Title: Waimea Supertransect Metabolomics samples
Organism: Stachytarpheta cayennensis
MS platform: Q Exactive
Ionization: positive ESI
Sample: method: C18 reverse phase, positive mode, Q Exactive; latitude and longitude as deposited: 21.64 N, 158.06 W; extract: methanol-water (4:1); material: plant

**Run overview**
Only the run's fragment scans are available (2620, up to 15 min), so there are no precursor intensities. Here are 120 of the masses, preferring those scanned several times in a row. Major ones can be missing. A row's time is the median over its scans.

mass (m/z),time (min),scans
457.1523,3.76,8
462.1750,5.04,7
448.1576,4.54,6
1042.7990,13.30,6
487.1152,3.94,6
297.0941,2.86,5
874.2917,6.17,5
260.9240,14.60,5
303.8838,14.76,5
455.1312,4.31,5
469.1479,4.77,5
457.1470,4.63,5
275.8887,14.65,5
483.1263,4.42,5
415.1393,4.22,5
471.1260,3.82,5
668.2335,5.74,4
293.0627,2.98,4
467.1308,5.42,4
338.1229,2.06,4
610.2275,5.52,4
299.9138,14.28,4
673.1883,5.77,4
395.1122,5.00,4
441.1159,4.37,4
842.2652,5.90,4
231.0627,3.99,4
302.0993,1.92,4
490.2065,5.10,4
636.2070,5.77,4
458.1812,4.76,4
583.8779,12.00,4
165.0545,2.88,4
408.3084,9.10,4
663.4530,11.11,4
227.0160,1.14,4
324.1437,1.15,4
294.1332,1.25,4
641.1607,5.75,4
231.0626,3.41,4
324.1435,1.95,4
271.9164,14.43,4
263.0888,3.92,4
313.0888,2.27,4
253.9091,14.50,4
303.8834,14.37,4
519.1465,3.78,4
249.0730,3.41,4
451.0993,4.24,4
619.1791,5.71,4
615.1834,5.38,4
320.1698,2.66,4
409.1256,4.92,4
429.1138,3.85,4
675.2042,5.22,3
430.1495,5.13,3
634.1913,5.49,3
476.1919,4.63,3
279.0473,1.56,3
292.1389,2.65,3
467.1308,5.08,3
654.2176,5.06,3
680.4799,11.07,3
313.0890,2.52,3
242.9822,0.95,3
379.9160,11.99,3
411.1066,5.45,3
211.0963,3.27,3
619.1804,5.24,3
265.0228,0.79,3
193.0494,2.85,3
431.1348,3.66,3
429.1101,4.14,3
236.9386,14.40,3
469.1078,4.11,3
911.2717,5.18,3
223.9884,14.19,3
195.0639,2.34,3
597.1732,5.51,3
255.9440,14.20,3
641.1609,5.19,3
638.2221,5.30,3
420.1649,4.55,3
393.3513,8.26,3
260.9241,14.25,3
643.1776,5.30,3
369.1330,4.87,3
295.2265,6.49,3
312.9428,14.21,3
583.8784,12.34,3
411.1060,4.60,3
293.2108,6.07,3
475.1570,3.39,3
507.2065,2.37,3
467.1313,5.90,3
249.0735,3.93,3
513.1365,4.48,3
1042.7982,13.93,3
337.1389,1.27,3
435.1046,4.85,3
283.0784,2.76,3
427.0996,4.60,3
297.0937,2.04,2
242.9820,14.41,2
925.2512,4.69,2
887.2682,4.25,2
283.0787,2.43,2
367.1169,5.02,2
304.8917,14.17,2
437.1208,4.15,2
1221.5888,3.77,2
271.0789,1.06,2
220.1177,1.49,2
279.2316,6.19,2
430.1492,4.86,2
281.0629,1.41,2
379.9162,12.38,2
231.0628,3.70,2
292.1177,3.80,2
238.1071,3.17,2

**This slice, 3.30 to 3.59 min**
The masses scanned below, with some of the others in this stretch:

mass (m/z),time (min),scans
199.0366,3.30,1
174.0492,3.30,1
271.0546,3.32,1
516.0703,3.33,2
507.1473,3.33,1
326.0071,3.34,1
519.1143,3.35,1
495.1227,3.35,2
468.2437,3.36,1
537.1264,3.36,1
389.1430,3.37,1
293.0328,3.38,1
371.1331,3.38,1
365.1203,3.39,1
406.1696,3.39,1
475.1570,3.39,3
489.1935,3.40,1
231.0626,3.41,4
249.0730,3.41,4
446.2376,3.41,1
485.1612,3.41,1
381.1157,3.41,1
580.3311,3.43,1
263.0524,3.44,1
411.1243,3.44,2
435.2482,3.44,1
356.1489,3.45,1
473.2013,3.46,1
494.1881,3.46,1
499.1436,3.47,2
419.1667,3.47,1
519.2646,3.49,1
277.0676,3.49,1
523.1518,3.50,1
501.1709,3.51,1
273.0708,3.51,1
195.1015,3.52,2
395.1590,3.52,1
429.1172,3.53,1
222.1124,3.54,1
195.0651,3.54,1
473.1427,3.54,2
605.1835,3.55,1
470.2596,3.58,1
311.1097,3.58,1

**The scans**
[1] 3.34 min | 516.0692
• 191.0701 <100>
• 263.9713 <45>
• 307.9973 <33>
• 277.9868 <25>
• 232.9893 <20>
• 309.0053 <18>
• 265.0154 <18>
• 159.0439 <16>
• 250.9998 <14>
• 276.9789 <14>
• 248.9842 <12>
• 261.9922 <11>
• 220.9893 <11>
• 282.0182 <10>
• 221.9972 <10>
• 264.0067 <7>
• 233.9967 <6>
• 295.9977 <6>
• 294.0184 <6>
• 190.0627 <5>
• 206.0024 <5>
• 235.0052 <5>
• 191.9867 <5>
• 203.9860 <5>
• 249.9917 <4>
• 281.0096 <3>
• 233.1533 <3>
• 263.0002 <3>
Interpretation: Likely metal adduct ion.

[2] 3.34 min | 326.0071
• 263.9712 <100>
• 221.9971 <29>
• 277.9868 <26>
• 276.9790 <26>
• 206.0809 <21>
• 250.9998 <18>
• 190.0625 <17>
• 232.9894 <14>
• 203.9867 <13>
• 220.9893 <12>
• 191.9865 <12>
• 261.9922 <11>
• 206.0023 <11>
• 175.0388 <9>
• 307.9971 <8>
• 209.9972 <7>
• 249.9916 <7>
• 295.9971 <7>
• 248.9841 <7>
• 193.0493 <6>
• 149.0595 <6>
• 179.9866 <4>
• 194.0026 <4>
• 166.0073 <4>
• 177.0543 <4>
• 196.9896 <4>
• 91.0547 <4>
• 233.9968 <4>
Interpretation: Likely metal adduct ion.

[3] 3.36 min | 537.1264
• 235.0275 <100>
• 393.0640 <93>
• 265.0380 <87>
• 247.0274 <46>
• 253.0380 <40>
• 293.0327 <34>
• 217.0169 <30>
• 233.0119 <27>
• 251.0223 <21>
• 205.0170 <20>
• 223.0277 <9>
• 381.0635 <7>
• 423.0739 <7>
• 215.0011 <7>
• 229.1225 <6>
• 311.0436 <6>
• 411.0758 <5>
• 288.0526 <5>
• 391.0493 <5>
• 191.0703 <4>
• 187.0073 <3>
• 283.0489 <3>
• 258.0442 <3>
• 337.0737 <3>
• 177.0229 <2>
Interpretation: Level 4: C21H29O14S+.
Peak assignments:
205.0170 C7H9O5S+
215.0011 C8H7O5S+
217.0169 C8H9O5S+
223.0277 C7H11O6S+
229.1225 C15H17O2+
233.0119 C8H9O6S+
235.0275 C8H11O6S+
247.0274 C9H11O6S+
251.0223 C8H11O7S+
253.0380 C8H13O7S+
265.0380 C9H13O7S+
293.0327 C10H13O8S+
311.0436 C10H15O9S+
391.0493 C18H15O8S+
393.0640 C18H17O8S+
411.0758 C18H19O9S+
423.0739 C19H19O9S+

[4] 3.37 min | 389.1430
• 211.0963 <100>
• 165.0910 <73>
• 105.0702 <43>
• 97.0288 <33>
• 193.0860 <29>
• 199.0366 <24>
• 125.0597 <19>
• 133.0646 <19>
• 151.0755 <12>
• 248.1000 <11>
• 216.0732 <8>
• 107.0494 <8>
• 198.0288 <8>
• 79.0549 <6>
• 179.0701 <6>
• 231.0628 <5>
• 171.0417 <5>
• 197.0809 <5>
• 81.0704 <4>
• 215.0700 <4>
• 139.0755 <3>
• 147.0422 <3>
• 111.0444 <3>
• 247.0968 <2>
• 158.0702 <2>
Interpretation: Ion C17H25O10+, likely [M+H]+ of C17H24O10; structure open.
Peak assignments:
79.0549 C6H7+
81.0704 C6H9+
97.0288 C5H5O2+
105.0702 C8H9+
107.0494 C7H7O+
125.0597 C7H9O2+
133.0646 C9H9O+
151.0755 C9H11O2+
165.0910 C10H13O2+
179.0701 C10H11O3+
193.0860 C11H13O3+
197.0809 C10H13O4+
211.0963 C11H15O4+

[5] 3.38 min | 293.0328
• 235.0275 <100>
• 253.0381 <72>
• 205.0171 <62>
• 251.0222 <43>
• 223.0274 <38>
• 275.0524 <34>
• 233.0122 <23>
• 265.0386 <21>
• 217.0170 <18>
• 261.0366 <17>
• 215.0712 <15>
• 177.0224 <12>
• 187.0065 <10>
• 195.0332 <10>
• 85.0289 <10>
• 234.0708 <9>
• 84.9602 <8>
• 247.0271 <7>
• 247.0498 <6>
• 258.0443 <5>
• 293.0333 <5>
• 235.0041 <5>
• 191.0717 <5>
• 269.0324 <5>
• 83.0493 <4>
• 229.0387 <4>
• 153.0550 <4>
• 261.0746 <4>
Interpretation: Precursor loses CO to 265.0386, C2H2O to 251.0222, C2H4O2 to 233.0122. Candidate ion formulas, none certain: C10H13O8S+ 0.69. Top candidate: [M+H]+ of C10H12O8S. Assuming C10H13O8S+: assigned ions: 265.0386 C9H13O7S+, 251.0222 C8H11O7S+, 247.0271 C9H11O6S+, 235.0275 C8H11O6S+, 233.0122 C8H9O6S+, 223.0274 C7H11O6S+, 217.0170 C8H9O5S+, 205.0171 C7H9O5S+, 195.0332 C6H11O5S+, 187.0065 C7H7O4S+, 177.0224 C6H9O4S+, 85.0289 C4H5O2+, 83.0493 C5H7O+.

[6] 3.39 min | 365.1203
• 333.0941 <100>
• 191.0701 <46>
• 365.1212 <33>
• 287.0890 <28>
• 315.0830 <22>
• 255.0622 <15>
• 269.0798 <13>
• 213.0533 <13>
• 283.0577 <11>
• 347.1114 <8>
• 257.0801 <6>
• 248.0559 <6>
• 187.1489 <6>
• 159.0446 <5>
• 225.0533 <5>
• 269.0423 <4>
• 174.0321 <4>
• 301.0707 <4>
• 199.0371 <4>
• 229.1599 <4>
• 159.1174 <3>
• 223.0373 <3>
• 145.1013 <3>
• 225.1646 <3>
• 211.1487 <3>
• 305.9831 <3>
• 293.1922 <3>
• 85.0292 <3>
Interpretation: Ion formula probably C16H22NaO8+.
Peak assignments:
159.0446 C10H7O2+
191.0701 C11H11O3+
213.0533 C11H10NaO3+
287.0890 C14H16NaO5+ (loss of C2H6O3)
333.0941 C15H18NaO7+ (loss of CH4O)
347.1114 C16H20NaO7+ (loss of H2O)
365.1212 C16H22NaO8+ precursor

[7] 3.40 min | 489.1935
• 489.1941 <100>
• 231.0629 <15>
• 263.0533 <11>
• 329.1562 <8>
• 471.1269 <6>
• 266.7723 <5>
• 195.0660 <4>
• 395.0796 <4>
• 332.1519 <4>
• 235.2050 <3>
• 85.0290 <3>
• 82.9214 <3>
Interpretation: Ion C20H34NaO12+, likely [M+Na]+ of C20H34O12; structure open. This ion alone may not settle the call.
Peak assignments:
85.0290 C4H5O2+
195.0660 C10H11O4+
489.1941 C20H34NaO12+ precursor

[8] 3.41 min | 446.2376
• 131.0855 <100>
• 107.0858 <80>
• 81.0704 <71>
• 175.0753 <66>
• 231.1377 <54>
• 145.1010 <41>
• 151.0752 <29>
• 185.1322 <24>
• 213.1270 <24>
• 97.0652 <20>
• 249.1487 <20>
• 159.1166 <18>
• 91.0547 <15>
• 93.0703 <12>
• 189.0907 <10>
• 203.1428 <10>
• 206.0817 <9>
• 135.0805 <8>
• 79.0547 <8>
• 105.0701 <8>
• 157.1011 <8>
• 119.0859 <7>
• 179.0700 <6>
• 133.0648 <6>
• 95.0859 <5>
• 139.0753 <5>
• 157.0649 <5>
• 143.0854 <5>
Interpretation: Ion C21H36NO9+, likely [M+NH4]+ of C21H32O9; structure open.
Peak assignments:
79.0547 C6H7+
81.0704 C6H9+
91.0547 C7H7+
93.0703 C7H9+
95.0859 C7H11+
97.0652 C6H9O+
105.0701 C8H9+
107.0858 C8H11+
119.0859 C9H11+
131.0855 C10H11+
133.0648 C9H9O+
135.0805 C9H11O+
139.0753 C8H11O2+
143.0854 C11H11+
145.1010 C11H13+
151.0752 C9H11O2+
157.0649 C11H9O+
157.1011 C12H13+
159.1166 C12H15+
175.0753 C11H11O2+
179.0700 C10H11O3+
185.1322 C14H17+
189.0907 C12H13O2+
203.1428 C14H19O+
206.0817 C11H12NO3+
213.1270 C15H17O+
231.1377 C15H19O2+
249.1487 C15H21O3+

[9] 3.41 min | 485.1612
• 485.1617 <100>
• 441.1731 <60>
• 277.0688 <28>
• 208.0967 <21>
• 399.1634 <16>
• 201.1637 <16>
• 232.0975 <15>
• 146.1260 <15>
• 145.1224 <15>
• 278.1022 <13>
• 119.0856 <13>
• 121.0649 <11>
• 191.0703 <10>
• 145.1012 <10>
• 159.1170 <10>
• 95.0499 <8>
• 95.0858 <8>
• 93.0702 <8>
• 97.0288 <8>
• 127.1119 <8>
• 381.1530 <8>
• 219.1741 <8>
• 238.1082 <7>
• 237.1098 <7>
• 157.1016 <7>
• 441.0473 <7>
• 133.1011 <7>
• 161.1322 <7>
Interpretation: Ion C20H30NaO12+, likely [M+Na]+ of C20H30O12; structure open. This scan alone may not settle the call.
Peak assignments:
93.0702 C7H9+
95.0499 C6H7O+
95.0858 C7H11+
97.0288 C5H5O2+
119.0856 C9H11+
121.0649 C8H9O+
127.1119 C8H15O+
133.1011 C10H13+
145.1012 C11H13+
145.1224 C8H17O2+
157.1016 C12H13+
159.1170 C12H15+
161.1322 C12H17+
191.0703 C11H11O3+
201.1637 C15H21+
219.1741 C15H23O+
237.1098 C11H18NaO4+
277.0688 C12H14NaO6+
381.1530 C17H26NaO8+
399.1634 C17H28NaO9+ (loss of C3H2O3)
441.1731 C19H30NaO10+ (loss of CO2)
485.1617 C20H30NaO12+ precursor

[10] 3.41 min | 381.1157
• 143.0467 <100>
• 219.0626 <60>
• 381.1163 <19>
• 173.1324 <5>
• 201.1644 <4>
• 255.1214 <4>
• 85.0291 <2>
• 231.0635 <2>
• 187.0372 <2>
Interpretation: Ion C16H22NaO9+, likely [M+Na]+ of C16H22O9; structure open.
Peak assignments:
143.0467 C8H8NaO+
173.1324 C13H17+
219.0626 C10H12NaO4+
381.1163 C16H22NaO9+ precursor

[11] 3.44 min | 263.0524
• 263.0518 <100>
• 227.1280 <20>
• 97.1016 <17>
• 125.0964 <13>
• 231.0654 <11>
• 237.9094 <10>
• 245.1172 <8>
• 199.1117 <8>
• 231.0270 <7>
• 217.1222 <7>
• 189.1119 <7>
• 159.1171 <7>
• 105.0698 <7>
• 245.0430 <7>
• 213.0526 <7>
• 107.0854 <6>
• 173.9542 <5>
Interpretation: Ion formula C11H12NaO6+; adduct and structure open. This ion alone may not settle the call.

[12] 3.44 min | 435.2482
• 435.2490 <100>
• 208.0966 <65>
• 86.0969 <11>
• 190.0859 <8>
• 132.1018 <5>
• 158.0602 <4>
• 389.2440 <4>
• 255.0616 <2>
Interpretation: Ion formula probably C23H35N2O6+.
Peak assignments:
86.0969 C5H12N+
132.1018 C6H14NO2+
158.0602 C10H8NO+
190.0859 C11H12NO2+
208.0966 C11H14NO3+
389.2440 C22H33N2O4+ (loss of CH2O2)
435.2490 C23H35N2O6+ precursor
Chance of each structure for C23H34N2O6 [M+H]+:
CCC(C)C(C(=O)O)N(C(=O)CCCCCO)C(=O)C(Cc1ccccc1)NC(C)=O (in silico) 0.13
not listed 0.87

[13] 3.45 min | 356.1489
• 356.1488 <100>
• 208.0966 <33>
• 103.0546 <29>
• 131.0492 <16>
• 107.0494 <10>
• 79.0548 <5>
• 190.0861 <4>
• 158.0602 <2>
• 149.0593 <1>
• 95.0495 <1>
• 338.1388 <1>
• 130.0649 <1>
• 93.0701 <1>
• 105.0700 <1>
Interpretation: Ion C20H22NO5+, likely [M+H]+ of C20H21NO5; structure open.
Peak assignments:
79.0548 C6H7+
103.0546 C8H7+
107.0494 C7H7O+
131.0492 C9H7O+
158.0602 C10H8NO+
190.0861 C11H12NO2+
208.0966 C11H14NO3+
356.1488 C20H22NO5+ precursor

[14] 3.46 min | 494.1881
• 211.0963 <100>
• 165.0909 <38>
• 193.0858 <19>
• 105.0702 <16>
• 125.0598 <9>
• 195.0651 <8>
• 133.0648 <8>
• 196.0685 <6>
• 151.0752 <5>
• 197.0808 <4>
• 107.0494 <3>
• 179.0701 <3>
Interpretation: Ion C20H32NO13+, likely [M+NH4]+ of C20H28O13; structure open.
Peak assignments:
105.0702 C8H9+
125.0598 C7H9O2+
133.0648 C9H9O+
151.0752 C9H11O2+
165.0909 C10H13O2+
193.0858 C11H13O3+
195.0651 C10H11O4+
197.0808 C10H13O4+
211.0963 C11H15O4+

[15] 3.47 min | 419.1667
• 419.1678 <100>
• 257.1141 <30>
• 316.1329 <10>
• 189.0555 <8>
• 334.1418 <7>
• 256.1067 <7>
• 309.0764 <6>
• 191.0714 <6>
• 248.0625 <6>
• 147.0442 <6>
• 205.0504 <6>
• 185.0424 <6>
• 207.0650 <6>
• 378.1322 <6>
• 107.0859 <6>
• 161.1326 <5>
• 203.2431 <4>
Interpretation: Ion formula probably C20H28NaO8+.

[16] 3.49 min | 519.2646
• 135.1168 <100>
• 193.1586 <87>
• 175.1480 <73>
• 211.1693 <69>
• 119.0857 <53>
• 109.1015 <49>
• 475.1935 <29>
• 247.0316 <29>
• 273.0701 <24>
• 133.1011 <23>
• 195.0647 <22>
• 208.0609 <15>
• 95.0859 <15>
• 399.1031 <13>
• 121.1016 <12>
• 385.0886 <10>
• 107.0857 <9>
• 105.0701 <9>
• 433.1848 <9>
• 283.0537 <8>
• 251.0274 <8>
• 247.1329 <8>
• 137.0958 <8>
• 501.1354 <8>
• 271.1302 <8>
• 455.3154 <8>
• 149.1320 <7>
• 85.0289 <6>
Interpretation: Fragments with one fitting formula: 135.1168 C10H15+, 133.1011 C10H13+, 121.1016 C9H13+, 119.0857 C9H11+, 109.1015 C8H13+, 107.0857 C8H11+, 105.0701 C8H9+, 95.0859 C7H11+, 85.0289 C4H5O2+.

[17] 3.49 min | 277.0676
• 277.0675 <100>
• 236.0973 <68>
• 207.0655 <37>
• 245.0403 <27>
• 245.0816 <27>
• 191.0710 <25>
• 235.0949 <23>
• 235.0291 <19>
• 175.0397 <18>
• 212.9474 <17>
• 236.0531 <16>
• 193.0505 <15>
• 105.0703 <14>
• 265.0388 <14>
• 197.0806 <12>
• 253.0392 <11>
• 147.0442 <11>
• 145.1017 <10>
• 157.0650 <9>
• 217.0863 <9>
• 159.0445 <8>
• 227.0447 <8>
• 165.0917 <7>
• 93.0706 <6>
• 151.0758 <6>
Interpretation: Ion formula probably C12H14NaO6+. This ion alone may not settle the call.

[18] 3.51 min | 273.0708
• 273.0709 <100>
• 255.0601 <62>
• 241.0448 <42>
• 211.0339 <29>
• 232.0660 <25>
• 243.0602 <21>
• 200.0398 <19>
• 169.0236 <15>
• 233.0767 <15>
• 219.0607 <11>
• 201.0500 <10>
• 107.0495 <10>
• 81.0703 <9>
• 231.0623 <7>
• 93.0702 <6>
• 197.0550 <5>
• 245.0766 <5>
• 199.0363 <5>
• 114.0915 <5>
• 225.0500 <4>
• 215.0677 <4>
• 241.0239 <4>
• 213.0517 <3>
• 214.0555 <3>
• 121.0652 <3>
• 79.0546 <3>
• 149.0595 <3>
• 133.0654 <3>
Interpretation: Precursor loses H2O to 255.0601, CH2O to 243.0602, CH4O to 241.0448. Fragments with one fitting formula: 114.0915 C6H12NO+, 107.0495 C7H7O+, 93.0702 C7H9+, 81.0703 C6H9+.

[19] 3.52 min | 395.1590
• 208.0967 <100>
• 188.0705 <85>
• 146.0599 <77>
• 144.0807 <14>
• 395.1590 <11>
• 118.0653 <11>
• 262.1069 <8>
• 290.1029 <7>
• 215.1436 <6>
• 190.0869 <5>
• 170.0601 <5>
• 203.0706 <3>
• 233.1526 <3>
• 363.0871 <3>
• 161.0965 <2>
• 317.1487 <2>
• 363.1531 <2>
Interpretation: Ion C22H23N2O5+, likely [M+H]+ of C22H22N2O5; structure open.
Peak assignments:
118.0653 C8H8N+
144.0807 C10H10N+
146.0599 C9H8NO+
170.0601 C11H8NO+
188.0705 C11H10NO2+
190.0869 C11H12NO2+
208.0967 C11H14NO3+
215.1436 C15H19O+
290.1029 C15H16NO5+
395.1590 C22H23N2O5+ precursor

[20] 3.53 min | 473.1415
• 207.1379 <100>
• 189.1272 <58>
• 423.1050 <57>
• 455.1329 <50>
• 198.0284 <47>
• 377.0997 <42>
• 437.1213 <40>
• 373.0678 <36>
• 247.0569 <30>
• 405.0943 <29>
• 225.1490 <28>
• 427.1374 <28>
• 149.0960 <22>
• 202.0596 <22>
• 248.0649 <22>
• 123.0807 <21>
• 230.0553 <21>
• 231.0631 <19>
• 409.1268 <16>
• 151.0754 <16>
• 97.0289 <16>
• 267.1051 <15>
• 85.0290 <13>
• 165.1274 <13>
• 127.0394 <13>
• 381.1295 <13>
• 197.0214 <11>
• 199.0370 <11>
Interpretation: Ion formula probably C22H26NaO10+. This ion alone may not settle the call.
Peak assignments:
85.0290 C4H5O2+
97.0289 C5H5O2+
123.0807 C8H11O+
127.0394 C6H7O3+
149.0960 C10H13O+
151.0754 C9H11O2+
165.1274 C11H17O+
189.1272 C13H17O+
197.0214 C10H6NaO3+
198.0284 C10H7NaO3+•
199.0370 C10H8NaO3+
202.0596 C10H11NaO3+•
207.1379 C13H19O2+
225.1490 C13H21O3+
230.0553 C11H11NaO4+•
231.0631 C11H12NaO4+
409.1268 C21H22NaO7+ (loss of CH2O2 + H2O)
427.1374 C21H24NaO8+ (loss of CH2O2)
455.1329 C22H24NaO9+ (loss of H2O)

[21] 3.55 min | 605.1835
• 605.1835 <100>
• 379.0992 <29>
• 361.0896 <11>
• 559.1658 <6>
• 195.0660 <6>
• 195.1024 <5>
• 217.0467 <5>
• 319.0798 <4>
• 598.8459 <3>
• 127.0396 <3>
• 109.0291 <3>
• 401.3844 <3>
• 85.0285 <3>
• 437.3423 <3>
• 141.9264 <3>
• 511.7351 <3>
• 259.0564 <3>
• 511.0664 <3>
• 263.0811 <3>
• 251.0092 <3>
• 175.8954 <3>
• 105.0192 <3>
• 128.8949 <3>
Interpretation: Ion formula C27H34NaO14+; adduct and structure open.

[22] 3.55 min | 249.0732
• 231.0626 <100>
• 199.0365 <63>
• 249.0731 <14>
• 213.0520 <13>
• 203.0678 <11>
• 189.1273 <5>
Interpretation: [M+Na]+ of C11H14O5; best candidate, uncertain: Genipin, COC(=O)C1=COC(O)C2C(CO)=CCC12. Likely class: Prenol lipids.
Peak assignments:
203.0678 C10H12NaO3+ (loss of CH2O2)
231.0626 C11H12NaO4+ (loss of H2O)
249.0731 C11H14NaO5+ precursor
Chance of each structure for C11H14O5 [M+Na]+:
Genipin, COC(=O)C1=COC(O)C2C(CO)=CCC12 0.58
COC(=O)C1=C2CCC(C)=C2C(O)OC1O 0.07
not listed 0.35

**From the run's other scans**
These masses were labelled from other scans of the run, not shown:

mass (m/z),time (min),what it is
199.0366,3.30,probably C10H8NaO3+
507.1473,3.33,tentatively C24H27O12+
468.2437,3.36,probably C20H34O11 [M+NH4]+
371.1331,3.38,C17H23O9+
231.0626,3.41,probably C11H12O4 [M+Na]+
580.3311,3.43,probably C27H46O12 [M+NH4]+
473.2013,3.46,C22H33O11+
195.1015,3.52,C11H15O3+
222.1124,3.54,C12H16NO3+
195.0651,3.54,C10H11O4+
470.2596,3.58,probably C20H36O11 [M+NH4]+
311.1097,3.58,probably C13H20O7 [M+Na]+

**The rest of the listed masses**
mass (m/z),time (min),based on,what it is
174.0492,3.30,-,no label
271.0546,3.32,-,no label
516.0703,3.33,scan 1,probably a metal adduct ion
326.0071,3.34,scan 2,probably a metal adduct ion
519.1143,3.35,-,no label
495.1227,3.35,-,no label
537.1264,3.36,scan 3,C21H29O14S+
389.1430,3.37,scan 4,probably C17H24O10 [M+H]+
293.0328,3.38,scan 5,no label
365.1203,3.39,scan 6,tentatively C16H22NaO8+
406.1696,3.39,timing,probably [M+NH4]+ of the molecule that gives 389.1430 (C17H24O10)
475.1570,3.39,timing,probably [2M+Na]+ of the molecule that gives 249.0730 (tentatively Genipin)
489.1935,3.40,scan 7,probably C20H34O12 [M+Na]+
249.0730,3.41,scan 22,"tentatively Genipin, C11H14O5 [M+Na]+"
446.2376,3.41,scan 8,probably C21H32O9 [M+NH4]+
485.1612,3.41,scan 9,probably C20H30O12 [M+Na]+
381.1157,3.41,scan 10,probably C16H22O9 [M+Na]+
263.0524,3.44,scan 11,probably C11H12NaO6+
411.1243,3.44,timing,probably [M+Na]+ of the molecule that gives 389.1430 (C17H24O10)
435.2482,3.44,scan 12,tentatively C23H35N2O6+
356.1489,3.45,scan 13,probably C20H21NO5 [M+H]+
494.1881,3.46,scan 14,probably C20H28O13 [M+NH4]+
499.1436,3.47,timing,probably [M+Na]+ of the molecule that gives 494.1881 (C20H28O13)
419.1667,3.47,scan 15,tentatively C20H28NaO8+
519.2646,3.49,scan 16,no label
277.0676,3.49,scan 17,tentatively C12H14NaO6+
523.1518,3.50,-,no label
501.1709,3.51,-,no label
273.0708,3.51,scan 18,no label
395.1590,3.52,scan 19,probably C22H22N2O5 [M+H]+
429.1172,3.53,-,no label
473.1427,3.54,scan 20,tentatively C22H26NaO10+
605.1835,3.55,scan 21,probably C27H34NaO14+

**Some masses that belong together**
- At 3.37 min, 3 masses probably come from one molecule, C17H24O10: 389.1430 [M+H]+, 411.1243 [M+Na]+ and 406.1696 [M+NH4]+.
- At 3.41 min, 2 masses probably come from one molecule, tentatively Genipin (C11H14O5): 249.0730 [M+Na]+ and 475.1570 [2M+Na]+.
- At 3.46 min, 2 masses probably come from one molecule, C20H28O13: 494.1881 [M+NH4]+ and 499.1436 [M+Na]+.